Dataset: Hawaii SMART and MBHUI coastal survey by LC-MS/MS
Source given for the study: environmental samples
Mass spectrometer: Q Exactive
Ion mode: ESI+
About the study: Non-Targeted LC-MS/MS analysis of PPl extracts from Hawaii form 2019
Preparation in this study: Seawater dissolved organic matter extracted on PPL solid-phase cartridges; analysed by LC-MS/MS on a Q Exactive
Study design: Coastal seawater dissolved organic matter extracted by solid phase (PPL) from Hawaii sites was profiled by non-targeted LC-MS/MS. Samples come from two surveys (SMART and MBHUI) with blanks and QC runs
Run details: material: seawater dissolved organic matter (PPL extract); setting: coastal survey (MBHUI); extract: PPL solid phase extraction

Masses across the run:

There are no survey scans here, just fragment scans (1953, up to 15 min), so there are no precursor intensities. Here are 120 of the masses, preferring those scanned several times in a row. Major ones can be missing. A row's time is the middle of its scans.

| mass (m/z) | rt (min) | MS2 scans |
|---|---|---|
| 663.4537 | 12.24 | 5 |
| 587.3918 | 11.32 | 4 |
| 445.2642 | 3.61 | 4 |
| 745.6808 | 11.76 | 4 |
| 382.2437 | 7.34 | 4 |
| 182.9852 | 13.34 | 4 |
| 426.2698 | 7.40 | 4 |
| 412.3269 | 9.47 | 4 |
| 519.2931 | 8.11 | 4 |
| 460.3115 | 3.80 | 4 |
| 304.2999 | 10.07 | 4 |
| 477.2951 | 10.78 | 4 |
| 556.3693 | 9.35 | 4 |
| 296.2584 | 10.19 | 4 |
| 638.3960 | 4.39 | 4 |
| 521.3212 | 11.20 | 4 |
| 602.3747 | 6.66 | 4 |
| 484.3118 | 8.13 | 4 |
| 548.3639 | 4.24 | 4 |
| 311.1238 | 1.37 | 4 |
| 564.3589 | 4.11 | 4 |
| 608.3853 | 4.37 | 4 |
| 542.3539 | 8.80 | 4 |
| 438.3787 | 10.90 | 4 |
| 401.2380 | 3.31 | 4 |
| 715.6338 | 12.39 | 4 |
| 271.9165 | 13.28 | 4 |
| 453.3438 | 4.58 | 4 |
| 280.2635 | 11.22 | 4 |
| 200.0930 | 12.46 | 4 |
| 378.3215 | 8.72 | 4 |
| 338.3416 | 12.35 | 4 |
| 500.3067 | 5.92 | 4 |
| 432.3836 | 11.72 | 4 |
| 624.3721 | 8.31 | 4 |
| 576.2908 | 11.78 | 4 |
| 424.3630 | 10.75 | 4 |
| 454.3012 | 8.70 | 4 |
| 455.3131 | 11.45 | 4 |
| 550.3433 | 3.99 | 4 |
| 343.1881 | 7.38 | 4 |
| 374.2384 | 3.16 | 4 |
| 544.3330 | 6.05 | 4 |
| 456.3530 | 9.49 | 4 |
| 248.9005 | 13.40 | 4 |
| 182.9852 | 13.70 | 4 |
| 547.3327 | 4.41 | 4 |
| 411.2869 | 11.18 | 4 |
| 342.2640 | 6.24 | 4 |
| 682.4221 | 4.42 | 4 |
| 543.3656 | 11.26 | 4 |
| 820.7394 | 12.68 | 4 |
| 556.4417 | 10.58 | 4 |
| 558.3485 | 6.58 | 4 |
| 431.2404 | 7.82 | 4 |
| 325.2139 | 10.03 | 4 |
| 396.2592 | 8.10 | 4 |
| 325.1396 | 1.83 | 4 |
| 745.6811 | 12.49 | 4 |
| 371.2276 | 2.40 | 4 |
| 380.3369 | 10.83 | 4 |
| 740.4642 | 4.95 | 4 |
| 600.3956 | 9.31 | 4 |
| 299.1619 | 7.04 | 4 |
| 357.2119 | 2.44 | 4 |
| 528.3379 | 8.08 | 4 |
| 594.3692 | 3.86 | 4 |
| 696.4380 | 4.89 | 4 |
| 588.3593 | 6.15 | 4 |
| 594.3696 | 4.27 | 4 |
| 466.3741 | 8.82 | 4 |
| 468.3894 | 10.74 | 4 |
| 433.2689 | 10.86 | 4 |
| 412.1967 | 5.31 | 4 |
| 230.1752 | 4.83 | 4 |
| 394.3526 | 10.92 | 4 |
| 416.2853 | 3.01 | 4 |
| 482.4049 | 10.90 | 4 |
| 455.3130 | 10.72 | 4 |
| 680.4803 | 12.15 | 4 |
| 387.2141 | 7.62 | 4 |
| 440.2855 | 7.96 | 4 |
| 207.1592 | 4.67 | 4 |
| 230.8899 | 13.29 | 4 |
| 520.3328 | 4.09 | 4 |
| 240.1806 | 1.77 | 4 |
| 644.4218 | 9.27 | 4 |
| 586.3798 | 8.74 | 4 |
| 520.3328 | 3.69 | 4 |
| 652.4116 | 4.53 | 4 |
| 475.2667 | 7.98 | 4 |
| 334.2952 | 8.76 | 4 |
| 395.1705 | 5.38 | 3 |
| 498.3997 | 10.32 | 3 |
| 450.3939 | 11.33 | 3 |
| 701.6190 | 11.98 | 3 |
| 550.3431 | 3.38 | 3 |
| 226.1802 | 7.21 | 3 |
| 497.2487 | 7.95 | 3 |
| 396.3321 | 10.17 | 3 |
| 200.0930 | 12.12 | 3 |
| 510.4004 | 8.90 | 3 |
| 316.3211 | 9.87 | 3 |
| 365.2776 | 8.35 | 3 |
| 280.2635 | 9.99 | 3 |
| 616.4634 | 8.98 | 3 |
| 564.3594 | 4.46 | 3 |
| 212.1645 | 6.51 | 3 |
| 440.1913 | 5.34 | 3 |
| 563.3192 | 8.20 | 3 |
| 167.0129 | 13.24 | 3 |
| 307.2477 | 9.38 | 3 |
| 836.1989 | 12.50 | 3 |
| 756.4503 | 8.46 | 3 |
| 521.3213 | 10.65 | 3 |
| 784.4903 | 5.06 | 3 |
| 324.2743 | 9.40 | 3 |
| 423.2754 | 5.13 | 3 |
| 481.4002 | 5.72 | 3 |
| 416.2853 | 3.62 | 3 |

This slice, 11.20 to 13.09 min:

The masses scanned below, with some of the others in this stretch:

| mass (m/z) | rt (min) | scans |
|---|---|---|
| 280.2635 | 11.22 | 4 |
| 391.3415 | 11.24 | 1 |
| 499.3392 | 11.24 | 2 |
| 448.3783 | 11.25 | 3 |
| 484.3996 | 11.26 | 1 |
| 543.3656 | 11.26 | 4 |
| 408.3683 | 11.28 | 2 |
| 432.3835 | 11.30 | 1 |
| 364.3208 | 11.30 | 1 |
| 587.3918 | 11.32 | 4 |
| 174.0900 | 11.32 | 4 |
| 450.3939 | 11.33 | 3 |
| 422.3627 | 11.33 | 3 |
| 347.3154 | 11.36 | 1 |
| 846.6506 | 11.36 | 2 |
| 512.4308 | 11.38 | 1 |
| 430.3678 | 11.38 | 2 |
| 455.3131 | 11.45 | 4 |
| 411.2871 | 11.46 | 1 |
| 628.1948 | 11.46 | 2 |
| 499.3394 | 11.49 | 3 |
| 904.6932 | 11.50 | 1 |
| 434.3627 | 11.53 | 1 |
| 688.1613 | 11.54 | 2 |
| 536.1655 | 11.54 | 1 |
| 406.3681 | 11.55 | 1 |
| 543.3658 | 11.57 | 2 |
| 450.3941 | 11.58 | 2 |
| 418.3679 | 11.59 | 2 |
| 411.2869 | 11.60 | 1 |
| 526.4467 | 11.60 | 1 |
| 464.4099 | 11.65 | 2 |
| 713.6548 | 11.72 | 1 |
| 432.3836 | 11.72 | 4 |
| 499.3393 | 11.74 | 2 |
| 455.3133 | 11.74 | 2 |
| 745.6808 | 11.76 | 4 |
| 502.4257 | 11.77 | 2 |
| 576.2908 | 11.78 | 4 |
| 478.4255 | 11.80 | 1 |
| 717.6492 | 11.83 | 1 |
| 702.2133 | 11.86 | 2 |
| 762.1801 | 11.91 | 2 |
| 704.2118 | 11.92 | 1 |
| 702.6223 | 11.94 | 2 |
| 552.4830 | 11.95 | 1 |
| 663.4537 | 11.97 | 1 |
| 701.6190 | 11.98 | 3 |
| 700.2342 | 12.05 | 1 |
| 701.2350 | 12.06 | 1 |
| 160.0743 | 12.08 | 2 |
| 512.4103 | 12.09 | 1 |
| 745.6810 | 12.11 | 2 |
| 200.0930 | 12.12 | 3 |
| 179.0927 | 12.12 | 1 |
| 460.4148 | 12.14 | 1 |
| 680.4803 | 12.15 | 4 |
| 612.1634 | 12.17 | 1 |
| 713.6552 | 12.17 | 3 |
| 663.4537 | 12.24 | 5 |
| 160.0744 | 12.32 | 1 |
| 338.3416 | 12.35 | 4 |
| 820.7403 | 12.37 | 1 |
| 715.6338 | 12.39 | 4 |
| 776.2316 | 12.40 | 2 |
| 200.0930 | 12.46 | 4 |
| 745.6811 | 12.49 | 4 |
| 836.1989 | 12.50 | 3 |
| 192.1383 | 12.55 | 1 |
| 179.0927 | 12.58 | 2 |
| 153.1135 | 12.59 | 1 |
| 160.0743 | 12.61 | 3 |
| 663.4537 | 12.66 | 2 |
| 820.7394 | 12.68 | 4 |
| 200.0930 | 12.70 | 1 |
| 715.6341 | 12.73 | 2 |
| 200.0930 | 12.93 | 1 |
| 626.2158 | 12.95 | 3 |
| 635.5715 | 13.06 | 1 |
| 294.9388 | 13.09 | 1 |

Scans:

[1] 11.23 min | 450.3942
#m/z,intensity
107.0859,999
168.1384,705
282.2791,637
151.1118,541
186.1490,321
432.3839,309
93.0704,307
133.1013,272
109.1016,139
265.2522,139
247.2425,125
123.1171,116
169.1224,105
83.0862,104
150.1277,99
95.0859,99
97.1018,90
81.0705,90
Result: Tentative composition C28H52NO3+.
Annotated peaks: 81.0705 C6H9+; 83.0862 C6H11+; 93.0704 C7H9+; 95.0859 C7H11+; 97.1018 C7H13+; 107.0859 C8H11+; 109.1016 C8H13+; 123.1171 C9H15+; 150.1277 C10H16N+; 151.1118 C10H15O+; 168.1384 C10H18NO+; 169.1224 C10H17O2+; 186.1490 C10H20NO2+; 247.2425 C18H31+; 432.3839 C28H50NO2+ (loss of H2O)

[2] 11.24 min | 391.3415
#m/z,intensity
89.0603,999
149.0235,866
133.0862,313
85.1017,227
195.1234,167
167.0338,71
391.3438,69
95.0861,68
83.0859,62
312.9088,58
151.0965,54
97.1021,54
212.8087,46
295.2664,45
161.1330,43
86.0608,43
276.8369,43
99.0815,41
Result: [M+H]+ of C22H46O5; a weak lead is 2-[2-[2-(2-tetradecoxyethoxy)ethoxy]ethoxy]ethanol, CCCCCCCCCCCCCCOCCOCCOCCOCCO or something close to it.
Annotated peaks: 83.0859 C6H11+; 85.1017 C6H13+; 95.0861 C7H11+; 97.1021 C7H13+; 99.0815 C6H11O+; 151.0965 C6H15O4+; 161.1330 C12H17+; 195.1234 C8H19O5+; 391.3438 C22H47O5+ (precursor)

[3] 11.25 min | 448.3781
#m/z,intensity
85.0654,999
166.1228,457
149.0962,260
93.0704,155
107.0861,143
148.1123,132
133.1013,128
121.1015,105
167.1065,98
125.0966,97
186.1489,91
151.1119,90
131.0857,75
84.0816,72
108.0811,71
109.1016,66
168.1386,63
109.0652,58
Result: Composition C28H50NO3+; not identified further.
Annotated peaks: 84.0816 C5H10N+; 85.0654 C5H9O+; 93.0704 C7H9+; 107.0861 C8H11+; 108.0811 C7H10N+; 109.0652 C7H9O+; 109.1016 C8H13+; 121.1015 C9H13+; 125.0966 C8H13O+; 131.0857 C10H11+; 148.1123 C10H14N+; 149.0962 C10H13O+; 151.1119 C10H15O+; 166.1228 C10H16NO+; 167.1065 C10H15O2+; 168.1386 C10H18NO+; 186.1489 C10H20NO2+

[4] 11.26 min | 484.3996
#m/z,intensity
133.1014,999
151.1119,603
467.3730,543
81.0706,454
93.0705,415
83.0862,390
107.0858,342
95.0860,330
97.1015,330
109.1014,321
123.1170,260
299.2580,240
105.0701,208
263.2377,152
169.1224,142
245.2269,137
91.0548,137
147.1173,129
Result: Ion C28H54NO5+, likely [M+NH4]+ of C28H50O5; structure open.
Annotated peaks: 81.0706 C6H9+; 83.0862 C6H11+; 91.0548 C7H7+; 93.0705 C7H9+; 95.0860 C7H11+; 97.1015 C7H13+; 105.0701 C8H9+; 107.0858 C8H11+; 109.1014 C8H13+; 123.1170 C9H15+; 147.1173 C11H15+; 151.1119 C10H15O+; 169.1224 C10H17O2+; 245.2269 C18H29+; 263.2377 C18H31O+

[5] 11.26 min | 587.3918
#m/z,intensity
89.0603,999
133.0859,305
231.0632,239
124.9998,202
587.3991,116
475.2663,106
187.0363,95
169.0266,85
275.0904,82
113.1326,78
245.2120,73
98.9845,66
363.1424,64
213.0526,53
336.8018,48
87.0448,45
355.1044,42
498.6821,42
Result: Tentative formulas, best first: C28H60O10P+ 0.52; C33H56NaO7+ 0.48. If right, neutral C28H59O10P, [M+H]+. If C28H60O10P+: assigned ions: 363.1424 C12H28O10P+, 275.0904 C8H20O8P+, 245.2120 C14H29O3+, 231.0632 C6H16O7P+, 213.0526 C6H14O6P+, 187.0363 C4H12O6P+, 169.0266 C4H10O5P+, 124.9998 C2H6O4P+, 113.1326 C8H17+, 98.9845 H4O4P+, 89.0603 C4H9O2+, 87.0448 C4H7O2+.

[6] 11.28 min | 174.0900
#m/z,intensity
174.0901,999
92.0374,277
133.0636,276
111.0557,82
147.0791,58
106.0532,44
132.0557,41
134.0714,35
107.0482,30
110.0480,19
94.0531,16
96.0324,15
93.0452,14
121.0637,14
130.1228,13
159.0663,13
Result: Losses from the precursor: HCN to 147.0791. Small ions: 134.0714 C7H8N3+, 132.0557 C7H6N3+.

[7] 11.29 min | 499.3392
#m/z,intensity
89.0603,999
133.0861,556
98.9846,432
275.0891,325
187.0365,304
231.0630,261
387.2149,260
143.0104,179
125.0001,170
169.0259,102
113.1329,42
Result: [M+H]+ of C24H51O8P; a weak lead is bis[2-(2-octoxyethoxy)ethyl] hydrogen phosphate, CCCCCCCCOCCOCCOP(=O)(O)OCCOCCOCCCCCCCC or something close to it. Class: Organic phosphoric acids and derivatives.
Possible structures for C24H51O8P [M+H]+ (probability): bis[2-(2-octoxyethoxy)ethyl] hydrogen phosphate, CCCCCCCCOCCOCCOP(=O)(O)OCCOCCOCCCCCCCC 19%; CCCCCCCCCCCCCCCCOCCOCCOCCOCCOP(=O)(O)O 5%; bis[2-[2-(2-ethylhexoxy)ethoxy]ethyl] hydrogen phosphate, CCCCC(CC)COCCOCCOP(=O)(O)OCCOCCOCC(CC)CCCC 4%; other 72%
Annotated peaks: 89.0603 C4H9O2+; 98.9846 H4O4P+; 113.1329 C8H17+; 125.0001 C2H6O4P+; 143.0104 C2H8O5P+; 169.0259 C4H10O5P+; 187.0365 C4H12O6P+; 231.0630 C6H16O7P+; 275.0891 C8H20O8P+; 387.2149 C16H36O8P+

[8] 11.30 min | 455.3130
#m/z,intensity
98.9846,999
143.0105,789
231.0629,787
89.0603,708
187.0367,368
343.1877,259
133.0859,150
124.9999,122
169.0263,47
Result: Tentative composition C22H48O7P+.
Annotated peaks: 89.0603 C4H9O2+; 98.9846 H4O4P+; 124.9999 C2H6O4P+; 143.0105 C2H8O5P+; 169.0263 C4H10O5P+; 187.0367 C4H12O6P+; 231.0629 C6H16O7P+

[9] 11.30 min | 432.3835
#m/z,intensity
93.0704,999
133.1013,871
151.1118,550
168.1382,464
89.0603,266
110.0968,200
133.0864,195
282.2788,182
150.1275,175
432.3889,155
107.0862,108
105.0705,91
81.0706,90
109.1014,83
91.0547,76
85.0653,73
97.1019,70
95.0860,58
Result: Ion C28H50NO2+, likely [M+H]+ of C28H49NO2; structure open.
Annotated peaks: 81.0706 C6H9+; 85.0653 C5H9O+; 91.0547 C7H7+; 93.0704 C7H9+; 95.0860 C7H11+; 97.1019 C7H13+; 105.0705 C8H9+; 107.0862 C8H11+; 109.1014 C8H13+; 110.0968 C7H12N+; 150.1275 C10H16N+; 151.1118 C10H15O+; 168.1382 C10H18NO+; 432.3889 C28H50NO2+ (precursor)

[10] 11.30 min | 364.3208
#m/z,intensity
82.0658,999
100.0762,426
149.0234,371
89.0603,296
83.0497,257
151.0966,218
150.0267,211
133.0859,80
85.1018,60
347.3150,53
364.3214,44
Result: Composition C23H42NO2+; not identified further.
Annotated peaks: 82.0658 C5H8N+; 83.0497 C5H7O+; 85.1018 C6H13+; 100.0762 C5H10NO+; 364.3214 C23H42NO2+ (precursor)

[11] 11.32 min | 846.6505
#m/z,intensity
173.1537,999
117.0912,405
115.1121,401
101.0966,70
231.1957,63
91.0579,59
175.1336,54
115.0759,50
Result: Ion C43H92NO14+, likely [M+NH4]+ of C43H88O14; structure open. Class: Organooxygen compounds.
Possible structures for C43H88O14 [M+NH4]+ (probability): CCCCOCC(C)OCC(C)OCC(C)OCC(C)OCC(C)OCC(C)OCC(C)OCC(C)OCC(C)OCC(C)OCC(C)OCC(C)OCC(C)O (in silico) 17%; CCCCOC(C)COC(C)COC(C)COC(C)COC(C)COC(C)COC(C)COC(C)COC(C)COC(C)COC(C)COC(C)COC(C)CO 9%; other 74%
Annotated peaks: 101.0966 C6H13O+; 115.0759 C6H11O2+; 115.1121 C7H15O+; 117.0912 C6H13O2+; 173.1537 C10H21O2+; 175.1336 C9H19O3+; 231.1957 C13H27O3+

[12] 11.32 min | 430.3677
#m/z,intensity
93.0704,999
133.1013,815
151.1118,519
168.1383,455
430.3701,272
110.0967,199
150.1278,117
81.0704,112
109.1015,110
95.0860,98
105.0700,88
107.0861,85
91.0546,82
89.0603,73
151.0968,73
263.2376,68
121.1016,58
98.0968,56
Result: Composition C28H48NO2+; not identified further.
Annotated peaks: 81.0704 C6H9+; 91.0546 C7H7+; 93.0704 C7H9+; 95.0860 C7H11+; 98.0968 C6H12N+; 105.0700 C8H9+; 107.0861 C8H11+; 109.1015 C8H13+; 110.0967 C7H12N+; 121.1016 C9H13+; 150.1278 C10H16N+; 151.1118 C10H15O+; 168.1383 C10H18NO+; 263.2376 C18H31O+; 430.3701 C28H48NO2+ (precursor)

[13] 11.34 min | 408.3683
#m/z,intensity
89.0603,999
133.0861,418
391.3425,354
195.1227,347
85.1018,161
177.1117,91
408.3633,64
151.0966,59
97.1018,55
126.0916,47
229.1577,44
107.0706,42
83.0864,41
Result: Appears at about the same time as scan 2, and together they fit one molecule, C22H46O5, as [M+H]+ there and [M+NH4]+ here. [M+NH4]+ of C22H46O5; a weak lead is 2-[2-[2-(2-tetradecoxyethoxy)ethoxy]ethoxy]ethanol, CCCCCCCCCCCCCCOCCOCCOCCOCCO or something close to it.
Annotated peaks: 83.0864 C6H11+; 85.1018 C6H13+; 97.1018 C7H13+; 107.0706 C4H11O3+; 151.0966 C6H15O4+; 195.1227 C8H19O5+; 391.3425 C22H47O5+ (loss of NH3)

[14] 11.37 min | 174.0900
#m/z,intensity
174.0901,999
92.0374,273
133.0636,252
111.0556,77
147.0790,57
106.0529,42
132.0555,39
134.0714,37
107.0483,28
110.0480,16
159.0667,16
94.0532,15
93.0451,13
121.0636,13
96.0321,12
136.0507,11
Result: Losses from the precursor: HCN to 147.0790. Small ions: 159.0667 C8H7N4+, 134.0714 C7H8N3+, 132.0555 C7H6N3+.

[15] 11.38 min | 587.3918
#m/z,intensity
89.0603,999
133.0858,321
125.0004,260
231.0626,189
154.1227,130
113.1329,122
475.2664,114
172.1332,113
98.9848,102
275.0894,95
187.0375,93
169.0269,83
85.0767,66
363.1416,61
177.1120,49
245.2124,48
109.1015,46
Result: Small ions: 154.1227 C9H16NO+, 113.1329 C8H17+, 89.0603 C4H9O2+, 85.0767 C4H9N2+.

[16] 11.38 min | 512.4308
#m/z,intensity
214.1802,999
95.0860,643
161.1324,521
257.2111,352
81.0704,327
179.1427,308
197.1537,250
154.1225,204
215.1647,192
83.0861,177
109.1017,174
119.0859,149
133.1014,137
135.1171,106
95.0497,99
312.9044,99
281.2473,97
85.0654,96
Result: Composition C30H58NO5+; not identified further.
Annotated peaks: 81.0704 C6H9+; 83.0861 C6H11+; 85.0654 C5H9O+; 95.0497 C6H7O+; 95.0860 C7H11+; 109.1017 C8H13+; 119.0859 C9H11+; 135.1171 C10H15+; 154.1225 C9H16NO+; 161.1324 C12H17+; 179.1427 C12H19O+; 197.1537 C12H21O2+; 214.1802 C12H24NO2+; 215.1647 C12H23O3+; 257.2111 C15H29O3+

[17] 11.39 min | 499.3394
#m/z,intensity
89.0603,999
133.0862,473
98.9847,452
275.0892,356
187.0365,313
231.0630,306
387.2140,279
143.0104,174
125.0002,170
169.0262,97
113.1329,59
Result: [M+H]+ of C24H51O8P; a weak lead is bis[2-(2-octoxyethoxy)ethyl] hydrogen phosphate, CCCCCCCCOCCOCCOP(=O)(O)OCCOCCOCCCCCCCC or something close to it. Class: Organic phosphoric acids and derivatives.
Possible structures for C24H51O8P [M+H]+ (probability): bis[2-(2-octoxyethoxy)ethyl] hydrogen phosphate, CCCCCCCCOCCOCCOP(=O)(O)OCCOCCOCCCCCCCC 19%; CCCCCCCCCCCCCCCCOCCOCCOCCOCCOP(=O)(O)O 5%; bis[2-[2-(2-ethylhexoxy)ethoxy]ethyl] hydrogen phosphate, CCCCC(CC)COCCOCCOP(=O)(O)OCCOCCOCC(CC)CCCC 4%; other 72%
Annotated peaks: 89.0603 C4H9O2+; 98.9847 H4O4P+; 113.1329 C8H17+; 125.0002 C2H6O4P+; 143.0104 C2H8O5P+; 169.0262 C4H10O5P+; 187.0365 C4H12O6P+; 231.0630 C6H16O7P+; 275.0892 C8H20O8P+

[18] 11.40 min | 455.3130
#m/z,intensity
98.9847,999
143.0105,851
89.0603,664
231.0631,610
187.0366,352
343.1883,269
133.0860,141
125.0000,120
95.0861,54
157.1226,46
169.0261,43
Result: Tentative composition C22H48O7P+.
Annotated peaks: 89.0603 C4H9O2+; 95.0861 C7H11+; 98.9847 H4O4P+; 125.0000 C2H6O4P+; 143.0105 C2H8O5P+; 157.1226 C9H17O2+; 169.0261 C4H10O5P+; 187.0366 C4H12O6P+; 231.0631 C6H16O7P+; 343.1883 C14H32O7P+

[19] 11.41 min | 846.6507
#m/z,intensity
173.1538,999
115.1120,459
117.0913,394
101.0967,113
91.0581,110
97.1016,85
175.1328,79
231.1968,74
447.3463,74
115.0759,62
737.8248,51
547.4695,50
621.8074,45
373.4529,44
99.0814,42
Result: Ion C43H92NO14+, likely [M+NH4]+ of C43H88O14; structure open.
Possible structures for C43H88O14 [M+NH4]+ (probability): CCCCOCC(C)OCC(C)OCC(C)OCC(C)OCC(C)OCC(C)OCC(C)OCC(C)OCC(C)OCC(C)OCC(C)OCC(C)OCC(C)O (in silico) 17%; CCCCOC(C)COC(C)COC(C)COC(C)COC(C)COC(C)COC(C)COC(C)COC(C)COC(C)COC(C)COC(C)COC(C)CO 9%; other 74%
Annotated peaks: 97.1016 C7H13+; 99.0814 C6H11O+; 101.0967 C6H13O+; 115.0759 C6H11O2+; 115.1120 C7H15O+; 117.0913 C6H13O2+; 173.1538 C10H21O2+; 175.1328 C9H19O3+; 231.1968 C13H27O3+

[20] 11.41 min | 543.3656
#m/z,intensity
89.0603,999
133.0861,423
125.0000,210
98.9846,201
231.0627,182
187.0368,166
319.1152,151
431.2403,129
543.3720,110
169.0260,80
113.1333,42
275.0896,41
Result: Ion C26H56O9P+, likely [M+H]+ of C26H55O9P; structure open.
Annotated peaks: 89.0603 C4H9O2+; 98.9846 H4O4P+; 113.1333 C8H17+; 125.0000 C2H6O4P+; 169.0260 C4H10O5P+; 187.0368 C4H12O6P+; 231.0627 C6H16O7P+; 275.0896 C8H20O8P+; 319.1152 C10H24O9P+; 543.3720 C26H56O9P+ (precursor)

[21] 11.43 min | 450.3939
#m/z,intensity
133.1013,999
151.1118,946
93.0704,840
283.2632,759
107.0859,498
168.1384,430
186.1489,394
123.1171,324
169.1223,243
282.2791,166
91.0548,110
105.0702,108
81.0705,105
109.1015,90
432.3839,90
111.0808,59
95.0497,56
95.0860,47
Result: Composition C28H52NO3+; not identified further.
Annotated peaks: 81.0705 C6H9+; 91.0548 C7H7+; 93.0704 C7H9+; 95.0497 C6H7O+; 95.0860 C7H11+; 105.0702 C8H9+; 107.0859 C8H11+; 109.1015 C8H13+; 111.0808 C7H11O+; 123.1171 C9H15+; 151.1118 C10H15O+; 168.1384 C10H18NO+; 169.1223 C10H17O2+; 186.1489 C10H20NO2+; 282.2791 C18H36NO+; 283.2632 C18H35O2+; 432.3839 C28H50NO2+ (loss of H2O)

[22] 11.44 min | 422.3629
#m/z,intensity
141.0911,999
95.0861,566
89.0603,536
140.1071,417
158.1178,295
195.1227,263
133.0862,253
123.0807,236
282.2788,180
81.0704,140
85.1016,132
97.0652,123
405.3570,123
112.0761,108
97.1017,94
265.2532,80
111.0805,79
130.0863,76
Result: Ion C26H48NO3+, likely [M+H]+ of C26H47NO3; structure open.
Annotated peaks: 81.0704 C6H9+; 85.1016 C6H13+; 95.0861 C7H11+; 97.0652 C6H9O+; 97.1017 C7H13+; 111.0805 C7H11O+; 112.0761 C6H10NO+; 123.0807 C8H11O+; 130.0863 C6H12NO2+; 140.1071 C8H14NO+; 141.0911 C8H13O2+; 158.1178 C8H16NO2+; 265.2532 C18H33O+

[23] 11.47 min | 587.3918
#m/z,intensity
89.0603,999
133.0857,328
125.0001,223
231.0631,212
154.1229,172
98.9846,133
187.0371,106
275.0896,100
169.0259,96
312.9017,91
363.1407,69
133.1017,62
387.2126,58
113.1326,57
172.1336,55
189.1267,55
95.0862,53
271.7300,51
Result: Small ions: 172.1336 C9H18NO2+, 154.1229 C9H16NO+, 113.1326 C8H17+, 95.0862 C7H11+, 89.0603 C4H9O2+.

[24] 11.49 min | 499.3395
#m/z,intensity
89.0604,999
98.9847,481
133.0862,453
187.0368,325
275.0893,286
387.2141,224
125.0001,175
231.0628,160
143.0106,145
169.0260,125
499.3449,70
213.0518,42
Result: [M+H]+ of C24H51O8P; a weak lead is bis[2-(2-octoxyethoxy)ethyl] hydrogen phosphate, CCCCCCCCOCCOCCOP(=O)(O)OCCOCCOCCCCCCCC or something close to it.
Possible structures for C24H51O8P [M+H]+ (probability): bis[2-(2-octoxyethoxy)ethyl] hydrogen phosphate, CCCCCCCCOCCOCCOP(=O)(O)OCCOCCOCCCCCCCC 19%; CCCCCCCCCCCCCCCCOCCOCCOCCOCCOP(=O)(O)O 5%; bis[2-[2-(2-ethylhexoxy)ethoxy]ethyl] hydrogen phosphate, CCCCC(CC)COCCOCCOP(=O)(O)OCCOCCOCC(CC)CCCC 4%; other 72%
Annotated peaks: 89.0604 C4H9O2+; 98.9847 H4O4P+; 125.0001 C2H6O4P+; 143.0106 C2H8O5P+; 169.0260 C4H10O5P+; 187.0368 C4H12O6P+; 231.0628 C6H16O7P+; 275.0893 C8H20O8P+; 499.3449 C24H52O8P+ (precursor)

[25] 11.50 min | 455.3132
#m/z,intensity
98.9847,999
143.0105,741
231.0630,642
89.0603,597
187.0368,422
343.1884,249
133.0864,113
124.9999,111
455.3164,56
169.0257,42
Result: Tentative composition C22H48O7P+.
Annotated peaks: 89.0603 C4H9O2+; 98.9847 H4O4P+; 124.9999 C2H6O4P+; 143.0105 C2H8O5P+; 169.0257 C4H10O5P+; 187.0368 C4H12O6P+; 231.0630 C6H16O7P+; 343.1884 C14H32O7P+; 455.3164 C22H48O7P+ (precursor)

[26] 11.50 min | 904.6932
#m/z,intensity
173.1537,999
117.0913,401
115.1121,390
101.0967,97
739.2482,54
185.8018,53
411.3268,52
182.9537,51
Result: Tentative composition C46H98NO15+.
Possible structures for C46H94O15 [M+NH4]+ (probability): CCCCOCC(C)OCC(C)OCC(C)OCC(C)OCC(C)OCC(C)OCC(C)OCC(C)OCC(C)OCC(C)OCC(C)OCC(C)OCC(C)OCC(C)O 43%; CCCCOC(C)COC(C)COC(C)COC(C)COC(C)COC(C)COC(C)COC(C)COC(C)COC(C)COC(C)COC(C)COC(C)COC(C)CO 9%; other 48%
Annotated peaks: 101.0967 C6H13O+; 115.1121 C7H15O+; 117.0913 C6H13O2+; 173.1537 C10H21O2+; 411.3268 C28H43O2+

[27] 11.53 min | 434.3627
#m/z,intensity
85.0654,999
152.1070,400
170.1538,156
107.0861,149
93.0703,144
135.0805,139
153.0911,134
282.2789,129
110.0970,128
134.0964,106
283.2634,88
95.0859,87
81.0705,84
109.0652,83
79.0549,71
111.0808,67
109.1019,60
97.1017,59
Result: Ion C27H48NO3+, likely [M+H]+ of C27H47NO3; structure open.
Annotated peaks: 79.0549 C6H7+; 81.0705 C6H9+; 85.0654 C5H9O+; 93.0703 C7H9+; 95.0859 C7H11+; 97.1017 C7H13+; 107.0861 C8H11+; 109.0652 C7H9O+; 109.1019 C8H13+; 110.0970 C7H12N+; 111.0808 C7H11O+; 134.0964 C9H12N+; 135.0805 C9H11O+; 152.1070 C9H14NO+; 153.0911 C9H13O2+; 170.1538 C10H20NO+; 283.2634 C18H35O2+

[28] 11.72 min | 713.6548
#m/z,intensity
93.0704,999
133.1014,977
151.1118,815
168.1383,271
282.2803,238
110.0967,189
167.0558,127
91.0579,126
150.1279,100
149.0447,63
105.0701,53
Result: Tentative formulas, best first: C46H85N2O3+ 0.73. If right, neutral C46H84N2O3, [M+H]+. If C46H85N2O3+: assigned ions: 282.2803 C18H36NO+, 168.1383 C10H18NO+, 151.1118 C10H15O+, 150.1279 C10H16N+, 110.0967 C7H12N+, 105.0701 C8H9+, 93.0704 C7H9+.

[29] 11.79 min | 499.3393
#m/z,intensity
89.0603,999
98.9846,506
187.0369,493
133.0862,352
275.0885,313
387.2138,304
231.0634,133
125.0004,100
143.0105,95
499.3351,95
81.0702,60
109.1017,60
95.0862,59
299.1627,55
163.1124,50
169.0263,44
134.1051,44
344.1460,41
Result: [M+H]+ of C24H51O8P; a weak lead is bis[2-(2-octoxyethoxy)ethyl] hydrogen phosphate, CCCCCCCCOCCOCCOP(=O)(O)OCCOCCOCCCCCCCC or something close to it.
Possible structures for C24H51O8P [M+H]+ (probability): bis[2-(2-octoxyethoxy)ethyl] hydrogen phosphate, CCCCCCCCOCCOCCOP(=O)(O)OCCOCCOCCCCCCCC 19%; CCCCCCCCCCCCCCCCOCCOCCOCCOCCOP(=O)(O)O 5%; bis[2-[2-(2-ethylhexoxy)ethoxy]ethyl] hydrogen phosphate, CCCCC(CC)COCCOCCOP(=O)(O)OCCOCCOCC(CC)CCCC 4%; other 72%
Annotated peaks: 81.0702 C6H9+; 89.0603 C4H9O2+; 95.0862 C7H11+; 98.9846 H4O4P+; 109.1017 C8H13+; 125.0004 C2H6O4P+; 143.0105 C2H8O5P+; 163.1124 C11H15O+; 169.0263 C4H10O5P+; 187.0369 C4H12O6P+; 231.0634 C6H16O7P+; 299.1627 C12H28O6P+; 499.3351 C24H52O8P+ (precursor)

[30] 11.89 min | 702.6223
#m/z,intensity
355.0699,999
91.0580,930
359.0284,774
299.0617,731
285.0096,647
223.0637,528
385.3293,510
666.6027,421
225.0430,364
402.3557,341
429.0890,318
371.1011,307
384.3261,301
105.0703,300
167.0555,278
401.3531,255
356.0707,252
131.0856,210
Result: Tentative composition C44H81N2O4+. What was isolated is the M+1 isotope of that ion.

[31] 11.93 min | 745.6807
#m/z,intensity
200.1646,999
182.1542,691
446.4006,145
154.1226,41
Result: Tentative formulas, best first: C47H89N2O4+ 0.42.

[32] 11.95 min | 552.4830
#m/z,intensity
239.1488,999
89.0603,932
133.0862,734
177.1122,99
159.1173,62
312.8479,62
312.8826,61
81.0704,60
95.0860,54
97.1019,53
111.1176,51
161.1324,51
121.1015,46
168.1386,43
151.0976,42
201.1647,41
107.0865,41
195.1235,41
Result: Tentative composition C30H66NO7+.
Possible structures for C30H62O7 [M+NH4]+ (probability): CCCCCCCCCCCCCCCCCCOCCOCCOCCOCCOCCOCCO 25%; CCCCCCCCCCCCCCCCCCC(O)COCCOCCOCCOCCOCCO 16%; other 59%
Annotated peaks: 81.0704 C6H9+; 95.0860 C7H11+; 97.1019 C7H13+; 107.0865 C8H11+; 111.1176 C8H15+; 121.1015 C9H13+; 151.0976 C6H15O4+; 159.1173 C12H15+; 161.1324 C12H17+; 168.1386 C10H18NO+; 195.1235 C8H19O5+; 201.1647 C15H21+; 239.1488 C10H23O6+

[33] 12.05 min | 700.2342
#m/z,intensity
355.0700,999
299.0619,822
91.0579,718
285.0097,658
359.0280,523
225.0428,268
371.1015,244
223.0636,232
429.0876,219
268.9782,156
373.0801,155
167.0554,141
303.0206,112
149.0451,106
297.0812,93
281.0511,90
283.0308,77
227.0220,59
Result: Reads as siloxane background ion.

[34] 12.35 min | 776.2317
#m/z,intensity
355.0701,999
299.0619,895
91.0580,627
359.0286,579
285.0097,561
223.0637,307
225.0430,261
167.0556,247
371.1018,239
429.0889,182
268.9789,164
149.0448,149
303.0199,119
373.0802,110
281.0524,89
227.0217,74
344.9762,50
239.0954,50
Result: Reads as siloxane background ion.

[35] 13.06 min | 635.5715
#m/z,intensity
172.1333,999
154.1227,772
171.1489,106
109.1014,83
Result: Reads as inorganic or metal-containing ion. This scan alone may not settle the call.

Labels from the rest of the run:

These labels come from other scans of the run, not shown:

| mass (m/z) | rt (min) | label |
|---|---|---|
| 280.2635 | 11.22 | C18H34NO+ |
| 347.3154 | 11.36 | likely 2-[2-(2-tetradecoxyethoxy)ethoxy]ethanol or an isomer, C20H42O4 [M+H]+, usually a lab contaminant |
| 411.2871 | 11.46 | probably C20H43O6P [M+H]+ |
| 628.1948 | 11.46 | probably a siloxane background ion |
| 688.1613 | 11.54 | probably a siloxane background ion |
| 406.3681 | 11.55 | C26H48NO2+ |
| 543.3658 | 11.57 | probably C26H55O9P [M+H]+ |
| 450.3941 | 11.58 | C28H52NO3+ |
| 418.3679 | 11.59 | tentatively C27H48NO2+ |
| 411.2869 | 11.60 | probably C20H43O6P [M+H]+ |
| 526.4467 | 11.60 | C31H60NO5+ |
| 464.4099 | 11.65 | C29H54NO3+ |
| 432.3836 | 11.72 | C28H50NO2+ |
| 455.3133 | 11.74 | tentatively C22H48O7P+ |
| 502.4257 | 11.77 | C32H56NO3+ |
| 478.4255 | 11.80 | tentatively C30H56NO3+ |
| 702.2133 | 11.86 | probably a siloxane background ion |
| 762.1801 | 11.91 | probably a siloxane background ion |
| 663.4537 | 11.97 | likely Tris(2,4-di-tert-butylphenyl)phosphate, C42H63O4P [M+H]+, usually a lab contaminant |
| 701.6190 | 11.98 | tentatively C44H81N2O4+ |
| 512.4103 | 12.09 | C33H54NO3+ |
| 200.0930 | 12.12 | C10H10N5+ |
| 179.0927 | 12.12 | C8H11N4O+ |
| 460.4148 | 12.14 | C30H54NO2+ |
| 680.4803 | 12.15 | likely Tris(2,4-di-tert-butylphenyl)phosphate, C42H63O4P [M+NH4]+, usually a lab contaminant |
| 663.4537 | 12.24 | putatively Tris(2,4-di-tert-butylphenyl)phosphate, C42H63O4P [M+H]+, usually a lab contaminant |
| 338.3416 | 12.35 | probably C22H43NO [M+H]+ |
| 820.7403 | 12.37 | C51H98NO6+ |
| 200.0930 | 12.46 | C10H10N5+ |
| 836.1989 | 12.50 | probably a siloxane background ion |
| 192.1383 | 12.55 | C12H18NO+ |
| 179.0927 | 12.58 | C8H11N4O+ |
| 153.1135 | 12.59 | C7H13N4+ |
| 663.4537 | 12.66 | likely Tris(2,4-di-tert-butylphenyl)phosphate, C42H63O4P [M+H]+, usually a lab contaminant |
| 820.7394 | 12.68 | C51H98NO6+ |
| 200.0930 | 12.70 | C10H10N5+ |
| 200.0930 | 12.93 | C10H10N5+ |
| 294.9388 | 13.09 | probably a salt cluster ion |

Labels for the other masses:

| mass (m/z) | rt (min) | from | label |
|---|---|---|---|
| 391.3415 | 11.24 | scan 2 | tentatively 2-[2-[2-(2-tetradecoxyethoxy)ethoxy]ethoxy]ethanol or an isomer, C22H46O5 [M+H]+, usually a lab contaminant |
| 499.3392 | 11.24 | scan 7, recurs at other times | tentatively bis[2-(2-octoxyethoxy)ethyl] hydrogen phosphate or an isomer, C24H51O8P [M+H]+, usually a lab contaminant (perhaps background, or a peak's tail) |
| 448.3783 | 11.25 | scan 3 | C28H50NO3+ |
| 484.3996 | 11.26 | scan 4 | probably C28H50O5 [M+NH4]+ |
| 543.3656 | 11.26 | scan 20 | probably C26H55O9P [M+H]+ |
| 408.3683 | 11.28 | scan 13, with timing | probably [M+NH4]+ of the molecule that gives 391.3415 (C22H46O5), usually a lab contaminant |
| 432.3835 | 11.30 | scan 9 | probably C28H49NO2 [M+H]+ |
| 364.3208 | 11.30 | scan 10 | C23H42NO2+ |
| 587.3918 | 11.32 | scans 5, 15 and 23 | unassigned |
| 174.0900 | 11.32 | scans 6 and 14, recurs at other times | unassigned (perhaps background, or a peak's tail) |
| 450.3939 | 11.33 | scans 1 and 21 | tentatively C28H52NO3+ |
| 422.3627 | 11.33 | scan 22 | probably C26H47NO3 [M+H]+ |
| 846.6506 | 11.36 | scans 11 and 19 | probably C43H88O14 [M+NH4]+ |
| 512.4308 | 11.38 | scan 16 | C30H58NO5+ |
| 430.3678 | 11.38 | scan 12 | C28H48NO2+ |
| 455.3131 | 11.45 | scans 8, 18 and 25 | tentatively C22H48O7P+ |
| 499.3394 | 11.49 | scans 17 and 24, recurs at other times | tentatively bis[2-(2-octoxyethoxy)ethyl] hydrogen phosphate or an isomer, C24H51O8P [M+H]+, usually a lab contaminant (perhaps background, or a peak's tail) |
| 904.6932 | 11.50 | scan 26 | tentatively C46H98NO15+ |
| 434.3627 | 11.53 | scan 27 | probably C27H47NO3 [M+H]+ |
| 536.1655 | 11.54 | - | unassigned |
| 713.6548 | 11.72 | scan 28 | unassigned |
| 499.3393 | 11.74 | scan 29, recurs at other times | tentatively bis[2-(2-octoxyethoxy)ethyl] hydrogen phosphate or an isomer, C24H51O8P [M+H]+, usually a lab contaminant (perhaps background, or a peak's tail) |
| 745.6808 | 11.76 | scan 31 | unassigned |
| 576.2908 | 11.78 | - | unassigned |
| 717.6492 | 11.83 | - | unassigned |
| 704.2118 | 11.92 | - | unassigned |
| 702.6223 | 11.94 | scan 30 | perhaps an isotope peak of C44H81N2O4+ |
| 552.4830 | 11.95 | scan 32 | tentatively C30H66NO7+ |
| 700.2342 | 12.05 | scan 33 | probably a siloxane background ion |
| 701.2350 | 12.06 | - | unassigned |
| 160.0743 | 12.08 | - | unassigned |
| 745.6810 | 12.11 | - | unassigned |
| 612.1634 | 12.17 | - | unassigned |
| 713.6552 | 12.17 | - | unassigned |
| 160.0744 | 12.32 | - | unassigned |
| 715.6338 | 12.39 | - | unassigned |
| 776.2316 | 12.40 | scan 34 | probably a siloxane background ion |
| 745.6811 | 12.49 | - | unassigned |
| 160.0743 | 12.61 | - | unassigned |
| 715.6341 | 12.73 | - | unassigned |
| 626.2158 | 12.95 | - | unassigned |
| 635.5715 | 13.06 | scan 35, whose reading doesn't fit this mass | unassigned |

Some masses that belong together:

- At 11.24 min, 2 masses probably come from one molecule, tentatively 2-[2-[2-(2-tetradecoxyethoxy)ethoxy]ethoxy]ethanol or an isomer (C22H46O5), usually a lab contaminant: 391.3415 [M+H]+ and 408.3683 [M+NH4]+.